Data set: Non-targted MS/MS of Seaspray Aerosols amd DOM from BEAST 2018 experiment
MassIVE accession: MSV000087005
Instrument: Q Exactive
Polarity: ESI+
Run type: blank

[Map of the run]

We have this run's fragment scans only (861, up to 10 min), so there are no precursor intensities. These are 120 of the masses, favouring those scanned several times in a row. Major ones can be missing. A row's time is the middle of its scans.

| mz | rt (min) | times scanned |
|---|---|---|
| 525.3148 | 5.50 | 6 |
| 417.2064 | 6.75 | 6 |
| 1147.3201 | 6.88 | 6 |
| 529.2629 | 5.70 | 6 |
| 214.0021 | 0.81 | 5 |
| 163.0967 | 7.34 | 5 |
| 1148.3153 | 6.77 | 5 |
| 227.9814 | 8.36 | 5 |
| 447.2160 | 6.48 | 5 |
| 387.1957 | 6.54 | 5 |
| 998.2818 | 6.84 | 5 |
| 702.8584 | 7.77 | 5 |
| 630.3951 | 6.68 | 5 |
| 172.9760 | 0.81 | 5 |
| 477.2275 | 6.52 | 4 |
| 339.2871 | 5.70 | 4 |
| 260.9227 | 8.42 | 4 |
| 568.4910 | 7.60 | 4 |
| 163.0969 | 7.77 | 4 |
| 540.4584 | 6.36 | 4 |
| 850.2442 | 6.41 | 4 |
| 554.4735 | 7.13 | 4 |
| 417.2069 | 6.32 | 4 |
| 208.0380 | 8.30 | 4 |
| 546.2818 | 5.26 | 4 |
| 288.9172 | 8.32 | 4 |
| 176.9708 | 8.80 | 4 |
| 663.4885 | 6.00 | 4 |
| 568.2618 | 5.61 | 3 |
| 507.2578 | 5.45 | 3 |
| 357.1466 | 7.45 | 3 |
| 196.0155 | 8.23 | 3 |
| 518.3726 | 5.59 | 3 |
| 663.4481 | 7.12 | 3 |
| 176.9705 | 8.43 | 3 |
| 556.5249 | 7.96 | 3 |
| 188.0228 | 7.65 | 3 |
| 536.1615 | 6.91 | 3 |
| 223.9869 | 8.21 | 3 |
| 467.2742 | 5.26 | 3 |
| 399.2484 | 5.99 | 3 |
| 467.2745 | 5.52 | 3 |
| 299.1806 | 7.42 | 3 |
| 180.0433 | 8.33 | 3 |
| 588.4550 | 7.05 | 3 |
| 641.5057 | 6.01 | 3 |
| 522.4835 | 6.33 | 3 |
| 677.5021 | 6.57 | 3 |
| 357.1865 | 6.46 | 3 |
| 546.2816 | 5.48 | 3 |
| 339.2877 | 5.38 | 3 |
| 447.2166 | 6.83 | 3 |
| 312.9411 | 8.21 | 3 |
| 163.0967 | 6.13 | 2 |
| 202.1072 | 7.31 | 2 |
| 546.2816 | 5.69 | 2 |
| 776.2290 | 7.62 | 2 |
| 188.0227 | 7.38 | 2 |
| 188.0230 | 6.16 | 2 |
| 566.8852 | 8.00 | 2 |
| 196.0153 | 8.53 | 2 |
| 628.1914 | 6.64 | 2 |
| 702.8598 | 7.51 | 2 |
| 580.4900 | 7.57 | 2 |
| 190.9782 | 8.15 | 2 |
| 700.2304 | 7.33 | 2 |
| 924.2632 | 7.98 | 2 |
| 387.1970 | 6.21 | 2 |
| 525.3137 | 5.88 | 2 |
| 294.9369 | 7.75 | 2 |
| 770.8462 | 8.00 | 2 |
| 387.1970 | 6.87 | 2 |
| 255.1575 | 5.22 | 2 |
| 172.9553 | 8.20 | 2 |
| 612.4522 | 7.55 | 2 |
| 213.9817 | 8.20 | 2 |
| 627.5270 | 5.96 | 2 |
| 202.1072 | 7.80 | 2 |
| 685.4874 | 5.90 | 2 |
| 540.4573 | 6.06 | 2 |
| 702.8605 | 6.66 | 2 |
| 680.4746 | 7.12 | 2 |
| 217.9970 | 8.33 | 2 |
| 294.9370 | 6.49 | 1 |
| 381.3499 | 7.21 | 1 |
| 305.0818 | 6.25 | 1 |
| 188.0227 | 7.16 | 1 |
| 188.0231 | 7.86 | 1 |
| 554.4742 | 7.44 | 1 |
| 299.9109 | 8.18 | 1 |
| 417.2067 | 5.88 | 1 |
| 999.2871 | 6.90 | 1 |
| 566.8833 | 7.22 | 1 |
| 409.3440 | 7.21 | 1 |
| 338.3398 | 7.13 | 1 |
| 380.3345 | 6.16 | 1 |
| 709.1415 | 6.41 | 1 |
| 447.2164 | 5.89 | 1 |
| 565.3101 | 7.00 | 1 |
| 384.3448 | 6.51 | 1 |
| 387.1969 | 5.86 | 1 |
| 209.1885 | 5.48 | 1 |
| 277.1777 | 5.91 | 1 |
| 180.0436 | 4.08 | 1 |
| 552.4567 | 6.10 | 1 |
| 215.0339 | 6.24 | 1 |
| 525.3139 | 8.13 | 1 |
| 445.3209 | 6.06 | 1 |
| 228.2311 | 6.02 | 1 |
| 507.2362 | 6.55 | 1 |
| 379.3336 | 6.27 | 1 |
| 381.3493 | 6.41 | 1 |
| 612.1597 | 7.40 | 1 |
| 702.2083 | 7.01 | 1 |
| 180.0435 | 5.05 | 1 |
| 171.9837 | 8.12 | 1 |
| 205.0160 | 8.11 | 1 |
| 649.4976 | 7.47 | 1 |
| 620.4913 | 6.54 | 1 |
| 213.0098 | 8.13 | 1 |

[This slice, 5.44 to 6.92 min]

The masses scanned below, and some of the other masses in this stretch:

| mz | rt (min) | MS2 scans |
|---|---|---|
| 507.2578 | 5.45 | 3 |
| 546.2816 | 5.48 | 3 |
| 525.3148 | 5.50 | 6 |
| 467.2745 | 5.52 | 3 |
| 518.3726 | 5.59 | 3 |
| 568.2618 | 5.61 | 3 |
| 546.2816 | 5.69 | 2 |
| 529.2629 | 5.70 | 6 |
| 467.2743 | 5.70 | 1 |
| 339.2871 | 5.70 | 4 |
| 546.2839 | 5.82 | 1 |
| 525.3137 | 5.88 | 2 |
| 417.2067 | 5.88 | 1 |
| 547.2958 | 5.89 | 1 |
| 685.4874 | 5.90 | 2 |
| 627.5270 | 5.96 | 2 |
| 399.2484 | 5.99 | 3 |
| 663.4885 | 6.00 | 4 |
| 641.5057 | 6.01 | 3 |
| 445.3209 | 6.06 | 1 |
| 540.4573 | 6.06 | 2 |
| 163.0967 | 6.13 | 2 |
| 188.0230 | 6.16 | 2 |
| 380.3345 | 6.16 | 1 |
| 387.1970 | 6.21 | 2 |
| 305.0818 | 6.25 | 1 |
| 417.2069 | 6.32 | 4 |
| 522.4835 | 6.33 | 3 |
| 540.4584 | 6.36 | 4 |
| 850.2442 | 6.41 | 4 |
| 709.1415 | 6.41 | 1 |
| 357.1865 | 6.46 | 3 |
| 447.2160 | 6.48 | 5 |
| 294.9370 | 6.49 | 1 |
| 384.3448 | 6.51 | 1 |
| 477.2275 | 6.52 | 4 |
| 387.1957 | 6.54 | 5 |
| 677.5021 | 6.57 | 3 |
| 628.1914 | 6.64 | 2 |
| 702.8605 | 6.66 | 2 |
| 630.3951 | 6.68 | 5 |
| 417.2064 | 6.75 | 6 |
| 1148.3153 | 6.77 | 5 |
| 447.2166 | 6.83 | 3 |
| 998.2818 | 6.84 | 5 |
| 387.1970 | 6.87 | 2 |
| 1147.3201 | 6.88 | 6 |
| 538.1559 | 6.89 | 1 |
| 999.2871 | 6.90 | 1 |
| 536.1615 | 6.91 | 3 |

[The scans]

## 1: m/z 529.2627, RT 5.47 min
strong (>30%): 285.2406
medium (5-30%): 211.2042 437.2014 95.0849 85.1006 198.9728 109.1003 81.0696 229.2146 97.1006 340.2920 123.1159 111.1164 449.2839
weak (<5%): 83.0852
Likely the lipid SQMG 14:0 (C23H44O11S, [M+H]+). Estimated probability 0.81.
Assigned peaks:
81.0696: C6H9+
83.0852: C6H11+
85.1006: C6H13+
95.0849: C7H11+
97.1006: C7H13+
109.1003: C8H13+
111.1164: C8H15+
123.1159: C9H15+
211.2042: C14H27O+
229.2146: C14H29O2+
285.2406: C17H33O3+
437.2014: C19H33O11+

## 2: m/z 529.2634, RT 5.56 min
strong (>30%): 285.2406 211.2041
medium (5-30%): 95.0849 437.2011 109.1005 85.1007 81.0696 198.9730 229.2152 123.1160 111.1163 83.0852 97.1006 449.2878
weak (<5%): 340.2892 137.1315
Likely the lipid SQMG 14:0 (C23H44O11S, [M+H]+). Estimated probability 0.82.
Assigned peaks:
81.0696: C6H9+
83.0852: C6H11+
85.1007: C6H13+
95.0849: C7H11+
97.1006: C7H13+
109.1005: C8H13+
111.1163: C8H15+
123.1160: C9H15+
137.1315: C10H17+
211.2041: C14H27O+
229.2152: C14H29O2+
285.2406: C17H33O3+
437.2011: C19H33O11+

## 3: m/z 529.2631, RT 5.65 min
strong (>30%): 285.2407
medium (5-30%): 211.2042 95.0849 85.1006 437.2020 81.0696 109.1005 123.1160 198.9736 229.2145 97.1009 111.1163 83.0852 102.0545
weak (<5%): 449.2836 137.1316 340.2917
Likely the lipid SQMG 14:0 (C23H44O11S, [M+H]+). Estimated probability 0.82.
Assigned peaks:
81.0696: C6H9+
83.0852: C6H11+
85.1006: C6H13+
95.0849: C7H11+
97.1009: C7H13+
109.1005: C8H13+
111.1163: C8H15+
123.1160: C9H15+
137.1316: C10H17+
211.2042: C14H27O+
229.2145: C14H29O2+
285.2407: C17H33O3+
437.2020: C19H33O11+

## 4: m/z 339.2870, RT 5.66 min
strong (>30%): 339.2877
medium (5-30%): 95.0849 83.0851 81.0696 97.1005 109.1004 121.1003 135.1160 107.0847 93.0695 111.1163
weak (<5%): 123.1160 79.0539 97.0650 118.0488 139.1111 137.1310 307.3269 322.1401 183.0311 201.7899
Ion formula C21H39O3+; adduct and structure open. Estimated probability 1.00.
Assigned peaks:
79.0539: C6H7+
81.0696: C6H9+
83.0851: C6H11+
93.0695: C7H9+
95.0849: C7H11+
97.0650: C6H9O+
97.1005: C7H13+
107.0847: C8H11+
109.1004: C8H13+
111.1163: C8H15+
121.1003: C9H13+
123.1160: C9H15+
135.1160: C10H15+
137.1310: C10H17+
139.1111: C9H15O+
339.2877: C21H39O3+ precursor

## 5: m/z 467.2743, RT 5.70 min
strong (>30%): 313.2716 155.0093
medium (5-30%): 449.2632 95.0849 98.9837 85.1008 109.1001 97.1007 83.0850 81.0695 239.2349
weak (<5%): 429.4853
Tentative composition C22H44O8P+. Estimated probability 0.68.
Assigned peaks:
81.0695: C6H9+
83.0850: C6H11+
85.1008: C6H13+
95.0849: C7H11+
97.1007: C7H13+
98.9837: H4O4P+
109.1001: C8H13+
155.0093: C3H8O5P+
239.2349: C16H31O+
313.2716: C19H37O3+
449.2632: C22H42O7P+ loss of H2O

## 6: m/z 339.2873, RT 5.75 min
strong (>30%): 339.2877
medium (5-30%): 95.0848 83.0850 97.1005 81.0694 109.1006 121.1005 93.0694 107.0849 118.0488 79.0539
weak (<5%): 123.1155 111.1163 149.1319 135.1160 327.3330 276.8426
Ion formula C21H39O3+; adduct and structure open. Estimated probability 1.00. Likely class: Glycerolipids.
Assigned peaks:
79.0539: C6H7+
81.0694: C6H9+
83.0850: C6H11+
93.0694: C7H9+
95.0848: C7H11+
97.1005: C7H13+
107.0849: C8H11+
109.1006: C8H13+
111.1163: C8H15+
121.1005: C9H13+
123.1155: C9H15+
135.1160: C10H15+
149.1319: C11H17+
339.2877: C21H39O3+ precursor

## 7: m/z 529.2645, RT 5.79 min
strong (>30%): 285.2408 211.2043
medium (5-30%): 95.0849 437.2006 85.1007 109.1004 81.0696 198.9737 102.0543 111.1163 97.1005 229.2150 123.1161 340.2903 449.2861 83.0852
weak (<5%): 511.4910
Likely the lipid SQMG 14:0 (C23H44O11S, [M+H]+). Estimated probability 0.81.
Assigned peaks:
81.0696: C6H9+
83.0852: C6H11+
85.1007: C6H13+
95.0849: C7H11+
97.1005: C7H13+
109.1004: C8H13+
111.1163: C8H15+
123.1161: C9H15+
211.2043: C14H27O+
229.2150: C14H29O2+
285.2408: C17H33O3+
437.2006: C19H33O11+

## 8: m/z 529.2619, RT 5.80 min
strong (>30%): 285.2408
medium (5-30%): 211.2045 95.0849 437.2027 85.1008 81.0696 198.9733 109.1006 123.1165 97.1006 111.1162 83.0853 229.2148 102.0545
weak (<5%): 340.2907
Likely the lipid SQMG 14:0 (C23H44O11S, [M+H]+). Estimated probability 0.81.
Assigned peaks:
81.0696: C6H9+
83.0853: C6H11+
85.1008: C6H13+
95.0849: C7H11+
97.1006: C7H13+
109.1006: C8H13+
111.1162: C8H15+
123.1165: C9H15+
211.2045: C14H27O+
229.2148: C14H29O2+
285.2408: C17H33O3+

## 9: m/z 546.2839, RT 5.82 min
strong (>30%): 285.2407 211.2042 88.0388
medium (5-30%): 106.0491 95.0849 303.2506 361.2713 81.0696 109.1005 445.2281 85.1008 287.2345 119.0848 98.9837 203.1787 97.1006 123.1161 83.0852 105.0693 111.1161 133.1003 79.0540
Candidate ion formulas, none certain: C24H45NNaO11+ 0.11.

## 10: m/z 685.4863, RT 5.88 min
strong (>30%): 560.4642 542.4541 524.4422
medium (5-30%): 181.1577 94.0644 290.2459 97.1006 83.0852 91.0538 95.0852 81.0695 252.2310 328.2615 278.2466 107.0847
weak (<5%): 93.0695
Candidate ion formulas, none certain: C37H70N2O7P+ 0.13.

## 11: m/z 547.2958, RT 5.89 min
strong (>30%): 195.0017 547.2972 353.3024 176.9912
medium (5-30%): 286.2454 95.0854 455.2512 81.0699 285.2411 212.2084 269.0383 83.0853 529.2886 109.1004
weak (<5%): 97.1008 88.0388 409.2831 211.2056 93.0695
A weak lead: LPG 19:1, C25H49O9P, [M+Na]+. Estimated probability 0.54.
Assigned peaks:
81.0699: C6H9+
83.0853: C6H11+
93.0695: C7H9+
95.0854: C7H11+
97.1008: C7H13+
109.1004: C8H13+
176.9912: C3H7NaO5P+
195.0017: C3H9NaO6P+
211.2056: C14H27O+
285.2411: C17H33O3+
529.2886: C25H47NaO8P+ loss of H2O
547.2972: C25H49NaO9P+ precursor

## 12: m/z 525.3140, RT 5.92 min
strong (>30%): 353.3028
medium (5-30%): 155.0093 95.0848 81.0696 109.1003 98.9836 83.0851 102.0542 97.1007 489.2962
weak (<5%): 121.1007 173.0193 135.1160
Appears at about the same time as scan 11, and the two masses fit one molecule, C25H49O9P, as [M+Na]+ there and [M+H]+ here. A weak lead: LPG 19:1, C25H49O9P, [M+H]+. Estimated probability 0.53.
Assigned peaks:
81.0696: C6H9+
83.0851: C6H11+
95.0848: C7H11+
97.1007: C7H13+
98.9836: H4O4P+
109.1003: C8H13+
121.1007: C9H13+
135.1160: C10H15+
155.0093: C3H8O5P+
173.0193: C3H10O6P+
353.3028: C22H41O3+
489.2962: C25H46O7P+ loss of 2 H2O

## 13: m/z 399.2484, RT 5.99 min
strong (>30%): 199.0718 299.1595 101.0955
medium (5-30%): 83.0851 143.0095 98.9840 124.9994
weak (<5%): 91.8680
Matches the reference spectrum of Tri(butoxyethyl)phosphate. Formula C18H39O7P, ion [M+H]+, structure CCCCOCCOP(=O)(OCCOCCCC)OCCOCCCC.
Assigned peaks:
83.0851: C6H11+
98.9840: H4O4P+
101.0955: C6H13O+ from *CCOCCCC
124.9994: C2H6O4P+
143.0095: C2H8O5P+
199.0718: C6H16O5P+
299.1595: C12H28O6P+ from *OP(=O)(OCCOCCCC)OCCOCCCC

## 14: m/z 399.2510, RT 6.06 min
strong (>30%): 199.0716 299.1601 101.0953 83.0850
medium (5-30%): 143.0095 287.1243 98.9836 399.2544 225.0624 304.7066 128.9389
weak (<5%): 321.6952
Level 3: C18H39O7P | [M+H]+ | Tri(butoxyethyl)phosphate or isomer | CCCCOCCOP(=O)(OCCOCCCC)OCCOCCCC.
Assigned peaks:
83.0850: C6H11+
98.9836: H4O4P+
101.0953: C6H13O+
143.0095: C2H8O5P+
199.0716: C6H16O5P+
299.1601: C12H28O6P+

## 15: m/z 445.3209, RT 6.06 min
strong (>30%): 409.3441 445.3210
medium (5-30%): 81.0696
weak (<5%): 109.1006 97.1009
Tentative composition C29H46ClO+. Estimated probability 0.52.
Assigned peaks:
81.0696: C6H9+
97.1009: C7H13+
109.1006: C8H13+
409.3441: C29H45O+ loss of HCl
445.3210: C29H46ClO+ precursor

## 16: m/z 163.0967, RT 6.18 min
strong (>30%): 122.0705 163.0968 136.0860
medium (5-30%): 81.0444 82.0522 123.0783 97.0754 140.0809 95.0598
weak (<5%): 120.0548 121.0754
Ion formula C8H11N4+; adduct and structure open. Estimated probability 1.00.
Assigned peaks:
81.0444: C4H5N2+ loss of C4H6N2
95.0598: C5H7N2+ loss of C3H4N2
97.0754: C5H9N2+ loss of C3H2N2
120.0548: C6H6N3+ loss of C2H5N
121.0754: C7H9N2+ loss of CH2N2
122.0705: C6H8N3+ loss of C2H3N
123.0783: C6H9N3+•
136.0860: C7H10N3+ loss of HCN
163.0968: C8H11N4+ precursor

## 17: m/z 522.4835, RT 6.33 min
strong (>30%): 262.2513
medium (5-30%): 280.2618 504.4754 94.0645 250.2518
A weak lead: Cer 33:2;O2, C33H63NO3, [M+H]+. Estimated probability 0.67.
Assigned peaks:
94.0645: C6H8N+
250.2518: C17H32N+
262.2513: C18H32N+
280.2618: C18H34NO+
504.4754: C33H62NO2+ loss of H2O

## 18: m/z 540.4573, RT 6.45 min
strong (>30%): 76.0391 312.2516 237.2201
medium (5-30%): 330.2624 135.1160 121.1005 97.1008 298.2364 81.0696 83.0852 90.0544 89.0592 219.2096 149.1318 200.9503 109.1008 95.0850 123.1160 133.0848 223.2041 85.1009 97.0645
C32H62NO5+; most likely C32H61NO5 as [M+H]+. No structure assigned. Estimated probability 0.98. Likely class: Carboxylic acids and derivatives.
Assigned peaks:
76.0391: C2H6NO2+
81.0696: C6H9+
83.0852: C6H11+
85.1009: C6H13+
90.0544: C3H8NO2+
95.0850: C7H11+
97.0645: C6H9O+
97.1008: C7H13+
109.1008: C8H13+
121.1005: C9H13+
123.1160: C9H15+
135.1160: C10H15+
149.1318: C11H17+
219.2096: C16H27+
223.2041: C15H27O+
237.2201: C16H29O+
298.2364: C17H32NO3+
312.2516: C18H34NO3+
330.2624: C18H36NO4+
Possible structures for C32H61NO5 [M+H]+ (probability):
0.09 CCCCCCCCCCCCCC(=O)OC(CCCCCCCCCCCCC)CC(=O)NCC(=O)O (in silico)
0.09 CC(C)CCCCCCCCCCC(=O)OC(CCCCCCCCCCC(C)C)CC(=O)NCC(=O)O
0.82 other

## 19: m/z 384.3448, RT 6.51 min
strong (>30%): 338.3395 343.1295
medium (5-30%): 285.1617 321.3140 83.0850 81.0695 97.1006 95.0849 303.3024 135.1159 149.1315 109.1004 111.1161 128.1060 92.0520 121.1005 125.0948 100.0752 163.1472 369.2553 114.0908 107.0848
C23H46NO3+; most likely C23H45NO3 as [M+H]+. No structure assigned. Estimated probability 0.92.
Assigned peaks:
81.0695: C6H9+
83.0850: C6H11+
95.0849: C7H11+
97.1006: C7H13+
100.0752: C5H10NO+
107.0848: C8H11+
109.1004: C8H13+
111.1161: C8H15+
114.0908: C6H12NO+
121.1005: C9H13+
125.0948: C8H13O+
128.1060: C7H14NO+
135.1159: C10H15+
149.1315: C11H17+
163.1472: C12H19+
303.3024: C22H39+
321.3140: C22H41O+ loss of CH5NO2
338.3395: C22H44NO+ loss of CH2O2
Possible structures for C23H45NO3 [M+H]+ (probability):
0.10 23-amino-23-oxotricosanoic acid, NC(=O)CCCCCCCCCCCCCCCCCCCCCC(=O)O
0.90 other

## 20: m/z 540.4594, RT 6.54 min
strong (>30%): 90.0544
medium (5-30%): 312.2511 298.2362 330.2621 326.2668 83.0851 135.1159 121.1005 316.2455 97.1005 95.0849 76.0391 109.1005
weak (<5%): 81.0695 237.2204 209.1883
C32H62NO5+; most likely C32H61NO5 as [M+H]+. No structure assigned. Estimated probability 0.99. Likely class: Carboxylic acids and derivatives.
Assigned peaks:
76.0391: C2H6NO2+
81.0695: C6H9+
83.0851: C6H11+
90.0544: C3H8NO2+
95.0849: C7H11+
97.1005: C7H13+
109.1005: C8H13+
121.1005: C9H13+
135.1159: C10H15+
209.1883: C14H25O+
237.2204: C16H29O+
298.2362: C17H32NO3+
312.2511: C18H34NO3+
316.2455: C17H34NO4+
326.2668: C19H36NO3+
330.2621: C18H36NO4+

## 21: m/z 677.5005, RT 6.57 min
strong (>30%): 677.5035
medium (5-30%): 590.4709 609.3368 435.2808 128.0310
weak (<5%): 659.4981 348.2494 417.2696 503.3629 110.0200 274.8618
C37H70N2NaO7+; most likely C37H70N2O7 as [M+Na]+. No structure assigned. Estimated probability 0.96.
Assigned peaks:
110.0200: C3H5NNaO2+
128.0310: C3H7NNaO3+
417.2696: C22H38N2NaO4+
435.2808: C22H40N2NaO5+
677.5035: C37H70N2NaO7+ precursor
Possible structures for C37H70N2O7 [M+Na]+ (probability):
0.50 CC(C)CCCCCCCCCCCC(=O)OC(CCCCCCCCCCCC(C)C)CC(=O)NCC(=O)NC(CO)C(=O)O
0.11 NAGlySer 15:0/17:0, CCCCCCCCCCCCCCC(=O)OC(CCCCCCCC)CCCCCCCC(=O)NCC(=O)NC(CO)C(=O)O
0.04 CCCC(C)CCCCCCCCCC(CC(=O)NCC(=O)NC(CO)C(=O)O)OC(=O)CCCCCCCCCCCC(C)C
0.35 other

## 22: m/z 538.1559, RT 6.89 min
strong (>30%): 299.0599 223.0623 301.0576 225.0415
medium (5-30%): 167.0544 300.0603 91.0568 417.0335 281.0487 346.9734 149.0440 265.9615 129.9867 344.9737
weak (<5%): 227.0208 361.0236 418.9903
Best formula C22H33N3O8S as [M+K]+; not identified further.
Assigned peaks:
91.0568: C4H11S+
149.0440: C5H9O5+
167.0544: C5H11O6+
265.9615: C7H5KN3O4S+
281.0487: C14H14KN2S+
299.0599: C14H16KN2OS+
301.0576: C13H14KN2O4+
361.0236: C14H14KN2O5S+

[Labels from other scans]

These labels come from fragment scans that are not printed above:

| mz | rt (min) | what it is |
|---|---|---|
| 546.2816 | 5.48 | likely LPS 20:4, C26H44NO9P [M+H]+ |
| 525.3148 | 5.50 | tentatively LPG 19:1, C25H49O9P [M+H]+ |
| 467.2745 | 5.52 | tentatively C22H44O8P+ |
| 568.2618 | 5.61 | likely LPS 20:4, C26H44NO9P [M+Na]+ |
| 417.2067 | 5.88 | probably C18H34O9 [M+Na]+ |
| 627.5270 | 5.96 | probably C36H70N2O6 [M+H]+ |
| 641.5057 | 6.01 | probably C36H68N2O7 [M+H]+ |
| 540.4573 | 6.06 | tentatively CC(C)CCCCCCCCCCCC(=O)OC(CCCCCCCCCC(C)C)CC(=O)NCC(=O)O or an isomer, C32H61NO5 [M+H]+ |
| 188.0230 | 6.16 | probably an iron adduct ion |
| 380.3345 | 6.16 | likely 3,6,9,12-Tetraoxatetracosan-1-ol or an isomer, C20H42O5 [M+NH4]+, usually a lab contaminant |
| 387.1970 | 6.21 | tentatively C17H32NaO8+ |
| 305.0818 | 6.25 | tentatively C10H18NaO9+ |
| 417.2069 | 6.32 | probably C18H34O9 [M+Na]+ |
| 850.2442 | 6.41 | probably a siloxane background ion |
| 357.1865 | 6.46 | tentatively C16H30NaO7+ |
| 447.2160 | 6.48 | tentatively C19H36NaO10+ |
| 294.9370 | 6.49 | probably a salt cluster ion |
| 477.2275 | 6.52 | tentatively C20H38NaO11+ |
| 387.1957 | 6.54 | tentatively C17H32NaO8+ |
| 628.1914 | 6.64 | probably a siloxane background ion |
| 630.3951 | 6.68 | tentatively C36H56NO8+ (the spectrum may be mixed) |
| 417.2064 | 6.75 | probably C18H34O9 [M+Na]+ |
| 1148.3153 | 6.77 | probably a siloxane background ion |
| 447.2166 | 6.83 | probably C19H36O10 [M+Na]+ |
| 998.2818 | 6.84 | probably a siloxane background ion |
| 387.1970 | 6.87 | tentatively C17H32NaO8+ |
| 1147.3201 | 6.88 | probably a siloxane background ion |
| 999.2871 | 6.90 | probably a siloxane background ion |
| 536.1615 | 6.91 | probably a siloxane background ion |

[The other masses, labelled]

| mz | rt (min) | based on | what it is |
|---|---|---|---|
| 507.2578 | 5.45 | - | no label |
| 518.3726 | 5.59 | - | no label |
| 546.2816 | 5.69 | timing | probably [M+H]+ of the molecule that gives 568.2618 (likely LPS 20:4) |
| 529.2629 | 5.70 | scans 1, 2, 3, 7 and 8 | likely SQMG 14:0, C23H44O11S [M+H]+ |
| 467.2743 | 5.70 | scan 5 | tentatively C22H44O8P+ |
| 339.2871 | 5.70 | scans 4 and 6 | C21H39O3+ |
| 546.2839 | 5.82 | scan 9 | no label |
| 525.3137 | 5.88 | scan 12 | tentatively LPG 19:1, C25H49O9P [M+H]+ |
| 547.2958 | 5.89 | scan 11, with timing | probably [M+Na]+ of the molecule that gives 525.3137 (tentatively LPG 19:1) |
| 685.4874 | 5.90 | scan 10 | no label |
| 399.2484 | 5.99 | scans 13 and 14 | putatively Tri(butoxyethyl)phosphate, C18H39O7P [M+H]+, usually a lab contaminant |
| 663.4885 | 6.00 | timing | probably [M+Na]+ of the molecule that gives 641.5057 (C36H68N2O7) |
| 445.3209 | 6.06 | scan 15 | tentatively C29H46ClO+ |
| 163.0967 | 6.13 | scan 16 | C8H11N4+ |
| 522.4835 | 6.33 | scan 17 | tentatively Cer 33:2;O2, C33H63NO3 [M+H]+ |
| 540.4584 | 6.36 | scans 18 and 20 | probably C32H61NO5 [M+H]+ |
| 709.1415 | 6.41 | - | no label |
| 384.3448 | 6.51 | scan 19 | probably C23H45NO3 [M+H]+ |
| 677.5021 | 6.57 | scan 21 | probably C37H70N2O7 [M+Na]+ |
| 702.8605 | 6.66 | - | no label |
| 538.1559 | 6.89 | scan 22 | probably C22H33N3O8S [M+K]+ |

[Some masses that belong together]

- At 5.61 min, 2 masses probably come from one molecule, likely LPS 20:4 (C26H44NO9P): 568.2618 [M+Na]+ and 546.2816 [M+H]+.
- At 5.88 min, 2 masses probably come from one molecule, tentatively LPG 19:1 (C25H49O9P): 525.3137 [M+H]+ and 547.2958 [M+Na]+.
- At 6.01 min, 2 masses probably come from one molecule, C36H68N2O7: 641.5057 [M+H]+ and 663.4885 [M+Na]+.